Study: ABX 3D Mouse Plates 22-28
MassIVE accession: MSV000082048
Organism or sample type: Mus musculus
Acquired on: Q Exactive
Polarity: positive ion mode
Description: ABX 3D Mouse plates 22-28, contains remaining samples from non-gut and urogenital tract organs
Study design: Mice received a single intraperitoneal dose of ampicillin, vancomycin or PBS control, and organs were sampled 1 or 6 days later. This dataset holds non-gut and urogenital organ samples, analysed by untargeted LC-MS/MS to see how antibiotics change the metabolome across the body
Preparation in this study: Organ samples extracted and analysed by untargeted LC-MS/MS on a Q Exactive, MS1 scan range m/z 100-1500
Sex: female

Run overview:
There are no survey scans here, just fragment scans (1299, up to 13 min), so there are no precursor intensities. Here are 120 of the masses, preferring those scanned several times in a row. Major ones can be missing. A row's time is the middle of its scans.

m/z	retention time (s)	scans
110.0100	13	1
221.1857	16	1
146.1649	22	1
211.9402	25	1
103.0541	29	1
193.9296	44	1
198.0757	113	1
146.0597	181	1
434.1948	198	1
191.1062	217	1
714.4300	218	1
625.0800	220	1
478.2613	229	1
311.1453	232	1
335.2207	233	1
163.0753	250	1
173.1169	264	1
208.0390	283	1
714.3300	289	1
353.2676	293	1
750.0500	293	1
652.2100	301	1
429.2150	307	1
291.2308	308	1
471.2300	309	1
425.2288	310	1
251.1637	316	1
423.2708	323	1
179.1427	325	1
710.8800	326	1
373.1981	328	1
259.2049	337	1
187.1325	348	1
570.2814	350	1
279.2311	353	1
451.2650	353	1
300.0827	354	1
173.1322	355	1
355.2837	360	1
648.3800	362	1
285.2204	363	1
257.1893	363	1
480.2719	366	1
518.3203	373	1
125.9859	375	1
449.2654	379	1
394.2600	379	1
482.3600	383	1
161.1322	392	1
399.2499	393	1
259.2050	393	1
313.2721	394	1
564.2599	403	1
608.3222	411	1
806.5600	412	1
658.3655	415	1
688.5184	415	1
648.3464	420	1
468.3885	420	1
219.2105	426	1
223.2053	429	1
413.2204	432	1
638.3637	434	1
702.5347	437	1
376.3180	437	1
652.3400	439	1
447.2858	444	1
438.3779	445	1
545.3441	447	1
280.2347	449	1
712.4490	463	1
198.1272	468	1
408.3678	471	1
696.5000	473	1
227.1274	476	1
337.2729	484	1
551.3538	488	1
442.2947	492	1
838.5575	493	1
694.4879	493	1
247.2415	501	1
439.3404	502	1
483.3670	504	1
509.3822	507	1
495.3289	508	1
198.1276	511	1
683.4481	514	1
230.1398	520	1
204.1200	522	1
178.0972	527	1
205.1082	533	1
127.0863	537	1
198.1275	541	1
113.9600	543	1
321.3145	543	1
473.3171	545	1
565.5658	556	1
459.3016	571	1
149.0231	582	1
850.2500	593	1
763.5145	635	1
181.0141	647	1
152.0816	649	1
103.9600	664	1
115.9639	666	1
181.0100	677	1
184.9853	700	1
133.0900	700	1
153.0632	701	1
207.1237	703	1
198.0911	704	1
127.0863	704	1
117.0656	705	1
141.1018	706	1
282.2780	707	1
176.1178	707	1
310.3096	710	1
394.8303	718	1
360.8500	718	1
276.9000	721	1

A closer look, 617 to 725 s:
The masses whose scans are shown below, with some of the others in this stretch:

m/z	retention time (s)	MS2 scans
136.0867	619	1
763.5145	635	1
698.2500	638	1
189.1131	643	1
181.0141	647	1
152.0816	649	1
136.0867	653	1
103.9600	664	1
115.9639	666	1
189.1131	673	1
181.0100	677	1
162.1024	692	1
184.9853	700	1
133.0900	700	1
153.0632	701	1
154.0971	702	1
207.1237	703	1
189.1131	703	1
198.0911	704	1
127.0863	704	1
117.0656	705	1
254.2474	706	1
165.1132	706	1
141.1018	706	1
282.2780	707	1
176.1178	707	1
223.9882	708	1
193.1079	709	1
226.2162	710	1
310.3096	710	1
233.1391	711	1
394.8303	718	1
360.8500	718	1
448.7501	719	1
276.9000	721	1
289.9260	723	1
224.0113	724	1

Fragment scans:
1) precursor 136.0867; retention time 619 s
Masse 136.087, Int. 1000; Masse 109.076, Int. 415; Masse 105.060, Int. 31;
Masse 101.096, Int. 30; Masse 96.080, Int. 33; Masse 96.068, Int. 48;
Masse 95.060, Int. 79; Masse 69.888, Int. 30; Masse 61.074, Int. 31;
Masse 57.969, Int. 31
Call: Likely formula C7H9N3 ([M+H]+, ion C7H10N3+). Confidence 0.92.
Fragment ions:
  95.060 = C5H7N2+ (loss of C2H3N)
  96.080 = C6H10N+ (loss of CN2)
  109.076 = C6H9N2+ (loss of HCN)
  136.087 = C7H10N3+ precursor

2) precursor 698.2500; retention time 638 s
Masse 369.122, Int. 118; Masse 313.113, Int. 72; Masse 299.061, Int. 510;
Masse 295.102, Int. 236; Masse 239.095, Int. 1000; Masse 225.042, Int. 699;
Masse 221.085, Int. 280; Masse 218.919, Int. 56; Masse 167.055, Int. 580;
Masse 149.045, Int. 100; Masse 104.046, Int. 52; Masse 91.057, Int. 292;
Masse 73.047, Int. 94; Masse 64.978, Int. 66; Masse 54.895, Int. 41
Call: Likely siloxane background ion. Confidence 0.95.

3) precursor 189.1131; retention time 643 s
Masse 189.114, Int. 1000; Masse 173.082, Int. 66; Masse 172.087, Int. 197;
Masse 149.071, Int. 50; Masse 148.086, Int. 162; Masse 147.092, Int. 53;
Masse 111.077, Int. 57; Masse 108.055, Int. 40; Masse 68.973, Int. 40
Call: The ion is C10H13N4+. Confidence 1.00.
Fragment ions:
  108.055 = C5H6N3+ (loss of C5H7N)
  147.092 = C9H11N2+ (loss of CH2N2)
  148.086 = C8H10N3+ (loss of C2H3N)
  172.087 = C10H10N3+ (loss of NH3)
  173.082 = C9H9N4+ (loss of CH4)
  189.114 = C10H13N4+ precursor

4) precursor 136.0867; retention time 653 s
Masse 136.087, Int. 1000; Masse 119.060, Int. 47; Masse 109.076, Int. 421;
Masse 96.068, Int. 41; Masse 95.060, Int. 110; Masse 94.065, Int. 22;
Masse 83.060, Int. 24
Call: The ion is C7H10N3+. Confidence 1.00.
Fragment ions:
  83.060 = C4H7N2+ (loss of C3H3N)
  94.065 = C6H8N+ (loss of CH2N2)
  95.060 = C5H7N2+ (loss of C2H3N)
  109.076 = C6H9N2+ (loss of HCN)
  119.060 = C7H7N2+ (loss of NH3)
  136.087 = C7H10N3+ precursor

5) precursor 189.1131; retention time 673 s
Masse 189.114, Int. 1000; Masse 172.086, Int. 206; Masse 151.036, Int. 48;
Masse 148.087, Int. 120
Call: The ion is C10H13N4+. Confidence 0.99.
Fragment ions:
  148.087 = C8H10N3+ (loss of C2H3N)
  172.086 = C10H10N3+ (loss of NH3)
  189.114 = C10H13N4+ precursor

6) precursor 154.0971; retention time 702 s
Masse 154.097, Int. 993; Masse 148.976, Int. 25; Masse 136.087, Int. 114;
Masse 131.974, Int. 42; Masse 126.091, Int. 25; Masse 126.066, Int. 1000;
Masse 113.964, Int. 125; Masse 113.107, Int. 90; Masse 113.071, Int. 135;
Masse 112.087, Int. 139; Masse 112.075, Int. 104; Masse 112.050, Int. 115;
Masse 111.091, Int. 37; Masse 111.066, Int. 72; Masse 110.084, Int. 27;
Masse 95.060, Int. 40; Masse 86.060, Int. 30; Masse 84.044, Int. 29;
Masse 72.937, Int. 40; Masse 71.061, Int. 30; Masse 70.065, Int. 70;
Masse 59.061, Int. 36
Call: The ion is C7H12N3O+. Confidence 1.00.
Fragment ions:
  70.065 = C4H8N+ (loss of C3H4N2O)
  95.060 = C5H7N2+ (loss of C2H5NO)
  112.050 = C4H6N3O+ (loss of C3H6)
  112.075 = C6H10NO+ (loss of CH2N2)
  112.087 = C5H10N3+ (loss of C2H2O)
  113.071 = C5H9N2O+ (loss of C2H3N)
  126.066 = C5H8N3O+ (loss of C2H4)
  136.087 = C7H10N3+ (loss of H2O)
  154.097 = C7H12N3O+ precursor

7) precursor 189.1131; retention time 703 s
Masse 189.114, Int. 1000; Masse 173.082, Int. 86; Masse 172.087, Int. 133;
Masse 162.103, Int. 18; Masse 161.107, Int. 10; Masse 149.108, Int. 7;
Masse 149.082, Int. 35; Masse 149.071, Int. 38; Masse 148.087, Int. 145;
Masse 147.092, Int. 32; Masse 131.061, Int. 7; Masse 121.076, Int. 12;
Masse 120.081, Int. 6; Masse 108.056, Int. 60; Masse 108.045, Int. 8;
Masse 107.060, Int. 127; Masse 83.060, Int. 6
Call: The ion is C10H13N4+. May be an in-source fragment. Confidence 1.00.
Fragment ions:
  83.060 = C4H7N2+
  107.060 = C6H7N2+ (loss of C4H6N2)
  108.056 = C5H6N3+ (loss of C5H7N)
  121.076 = C7H9N2+ (loss of C3H4N2)
  131.061 = C8H7N2+ (loss of C2H6N2)
  147.092 = C9H11N2+ (loss of CH2N2)
  148.087 = C8H10N3+ (loss of C2H3N)
  149.082 = C7H9N4+ (loss of C3H4)
  149.108 = C9H13N2+ (loss of CN2)
  162.103 = C9H12N3+ (loss of HCN)
  172.087 = C10H10N3+ (loss of NH3)
  173.082 = C9H9N4+ (loss of CH4)
  189.114 = C10H13N4+ precursor

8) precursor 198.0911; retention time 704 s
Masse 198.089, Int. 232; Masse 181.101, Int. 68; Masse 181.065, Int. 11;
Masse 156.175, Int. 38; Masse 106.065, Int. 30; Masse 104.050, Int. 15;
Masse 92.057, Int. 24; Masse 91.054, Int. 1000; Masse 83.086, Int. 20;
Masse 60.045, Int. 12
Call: Tentative composition C13H12NO+. The call may need more than this one scan. Confidence 0.83.
Fragment ions:
  91.054 = C7H7+

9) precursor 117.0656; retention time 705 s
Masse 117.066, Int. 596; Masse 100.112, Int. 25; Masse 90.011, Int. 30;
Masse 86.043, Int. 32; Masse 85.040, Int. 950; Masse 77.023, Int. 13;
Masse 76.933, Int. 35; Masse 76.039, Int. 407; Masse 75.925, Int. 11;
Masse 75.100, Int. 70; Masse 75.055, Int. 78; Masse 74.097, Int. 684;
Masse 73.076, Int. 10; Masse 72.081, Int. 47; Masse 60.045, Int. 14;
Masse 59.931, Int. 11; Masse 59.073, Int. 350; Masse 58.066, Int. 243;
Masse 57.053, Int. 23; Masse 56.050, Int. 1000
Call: The ion is C4H9N2O2+. Confidence 1.00.
Fragment ions:
  56.050 = C3H6N+ (loss of CH3NO2)
  58.066 = C3H8N+ (loss of CHNO2)
  75.055 = C2H7N2O+ (loss of C2H2O)
  76.039 = C2H6NO2+ (loss of C2H3N)
  85.040 = C3H5N2O+ (loss of CH4O)
  117.066 = C4H9N2O2+ precursor

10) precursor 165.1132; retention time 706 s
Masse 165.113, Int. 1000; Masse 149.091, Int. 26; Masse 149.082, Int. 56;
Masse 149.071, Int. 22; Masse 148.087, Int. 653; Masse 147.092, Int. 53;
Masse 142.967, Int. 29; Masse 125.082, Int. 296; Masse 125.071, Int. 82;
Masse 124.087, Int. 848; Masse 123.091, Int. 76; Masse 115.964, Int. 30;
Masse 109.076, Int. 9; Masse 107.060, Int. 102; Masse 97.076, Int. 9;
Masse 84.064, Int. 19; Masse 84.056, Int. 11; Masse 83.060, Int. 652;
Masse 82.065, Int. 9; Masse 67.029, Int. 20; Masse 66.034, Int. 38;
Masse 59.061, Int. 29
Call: The ion is C8H13N4+. Confidence 1.00.
Fragment ions:
  66.034 = C4H4N+ (loss of C4H9N3)
  83.060 = C4H7N2+ (loss of C4H6N2)
  107.060 = C6H7N2+ (loss of C2H6N2)
  123.091 = C7H11N2+ (loss of CH2N2)
  124.087 = C6H10N3+ (loss of C2H3N)
  125.082 = C5H9N4+ (loss of C3H4)
  148.087 = C8H10N3+ (loss of NH3)
  149.082 = C7H9N4+ (loss of CH4)
  165.113 = C8H13N4+ precursor

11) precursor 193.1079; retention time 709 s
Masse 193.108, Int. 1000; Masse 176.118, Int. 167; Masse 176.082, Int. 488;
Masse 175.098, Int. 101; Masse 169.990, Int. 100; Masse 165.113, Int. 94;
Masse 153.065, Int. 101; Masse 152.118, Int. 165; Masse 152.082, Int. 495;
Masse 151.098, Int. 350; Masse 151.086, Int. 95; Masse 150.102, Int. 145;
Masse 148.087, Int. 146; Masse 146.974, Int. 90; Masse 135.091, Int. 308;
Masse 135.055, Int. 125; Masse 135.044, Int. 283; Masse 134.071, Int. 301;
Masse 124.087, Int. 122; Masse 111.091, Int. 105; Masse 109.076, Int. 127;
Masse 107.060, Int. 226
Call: Tentative composition C9H13N4O+. Confidence 0.82.
Fragment ions:
  107.060 = C6H7N2+ (loss of C3H6N2O)
  109.076 = C6H9N2+ (loss of C3H4N2O)
  111.091 = C6H11N2+ (loss of C3H2N2O)
  124.087 = C6H10N3+ (loss of C3H3NO)
  134.071 = C7H8N3+ (loss of C2H5NO)
  135.055 = C7H7N2O+ (loss of C2H6N2)
  135.091 = C8H11N2+ (loss of CH2N2O)
  148.087 = C8H10N3+ (loss of CH3NO)
  150.102 = C8H12N3+ (loss of HNCO)
  151.086 = C8H11N2O+ (loss of CH2N2)
  151.098 = C7H11N4+ (loss of C2H2O)
  152.082 = C7H10N3O+ (loss of C2H3N)
  165.113 = C8H13N4+ (loss of CO)
  175.098 = C9H11N4+ (loss of H2O)
  176.082 = C9H10N3O+ (loss of NH3)
  193.108 = C9H13N4O+ precursor

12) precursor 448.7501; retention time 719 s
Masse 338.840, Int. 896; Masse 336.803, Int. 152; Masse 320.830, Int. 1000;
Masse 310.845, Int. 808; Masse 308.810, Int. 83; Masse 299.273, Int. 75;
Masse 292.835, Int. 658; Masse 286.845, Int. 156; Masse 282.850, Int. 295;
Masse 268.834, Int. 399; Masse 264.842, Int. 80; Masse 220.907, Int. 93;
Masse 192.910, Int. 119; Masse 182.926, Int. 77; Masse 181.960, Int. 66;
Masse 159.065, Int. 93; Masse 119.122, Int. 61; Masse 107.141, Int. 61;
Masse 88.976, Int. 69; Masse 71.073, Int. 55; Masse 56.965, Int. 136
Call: Likely inorganic or metal-containing ion. Confidence 0.80.

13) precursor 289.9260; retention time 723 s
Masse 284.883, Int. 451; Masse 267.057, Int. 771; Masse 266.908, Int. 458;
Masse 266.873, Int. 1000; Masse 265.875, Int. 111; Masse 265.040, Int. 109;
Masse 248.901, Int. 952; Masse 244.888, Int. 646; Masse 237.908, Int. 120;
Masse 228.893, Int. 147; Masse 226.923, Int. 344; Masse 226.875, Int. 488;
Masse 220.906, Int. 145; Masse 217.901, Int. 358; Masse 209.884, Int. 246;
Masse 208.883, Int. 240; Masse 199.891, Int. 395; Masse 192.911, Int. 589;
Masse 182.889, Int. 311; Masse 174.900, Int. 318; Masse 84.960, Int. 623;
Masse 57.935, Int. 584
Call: Likely inorganic or metal-containing ion. Confidence 0.80.

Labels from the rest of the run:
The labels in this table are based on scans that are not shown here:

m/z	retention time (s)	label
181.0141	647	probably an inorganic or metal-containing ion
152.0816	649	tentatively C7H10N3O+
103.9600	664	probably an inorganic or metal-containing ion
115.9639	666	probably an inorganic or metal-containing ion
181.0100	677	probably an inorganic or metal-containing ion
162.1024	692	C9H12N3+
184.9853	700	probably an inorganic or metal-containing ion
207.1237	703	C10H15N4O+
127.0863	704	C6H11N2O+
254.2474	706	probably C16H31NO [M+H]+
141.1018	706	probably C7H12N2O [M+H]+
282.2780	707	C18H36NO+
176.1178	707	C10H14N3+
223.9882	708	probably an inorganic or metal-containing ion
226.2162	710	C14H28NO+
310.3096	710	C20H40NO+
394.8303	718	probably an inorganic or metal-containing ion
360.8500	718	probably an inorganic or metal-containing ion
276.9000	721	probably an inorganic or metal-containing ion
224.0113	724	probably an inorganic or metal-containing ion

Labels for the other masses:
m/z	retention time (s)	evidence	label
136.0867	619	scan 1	probably C7H9N3 [M+H]+
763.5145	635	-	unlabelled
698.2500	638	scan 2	probably a siloxane background ion
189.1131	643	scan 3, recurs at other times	C10H13N4+ (perhaps background, or a peak's tail)
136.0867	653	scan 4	C7H10N3+
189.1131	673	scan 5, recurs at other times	C10H13N4+ (perhaps background, or a peak's tail)
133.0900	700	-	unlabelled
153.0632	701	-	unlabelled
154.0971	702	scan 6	C7H12N3O+
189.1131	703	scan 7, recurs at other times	C10H13N4+ (perhaps background, or a peak's tail)
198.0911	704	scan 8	tentatively C13H12NO+
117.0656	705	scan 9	C4H9N2O2+
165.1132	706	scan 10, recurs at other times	C8H13N4+ (perhaps background, or a peak's tail)
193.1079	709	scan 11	tentatively C9H13N4O+
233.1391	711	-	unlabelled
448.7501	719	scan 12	probably an inorganic or metal-containing ion
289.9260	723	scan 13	probably an inorganic or metal-containing ion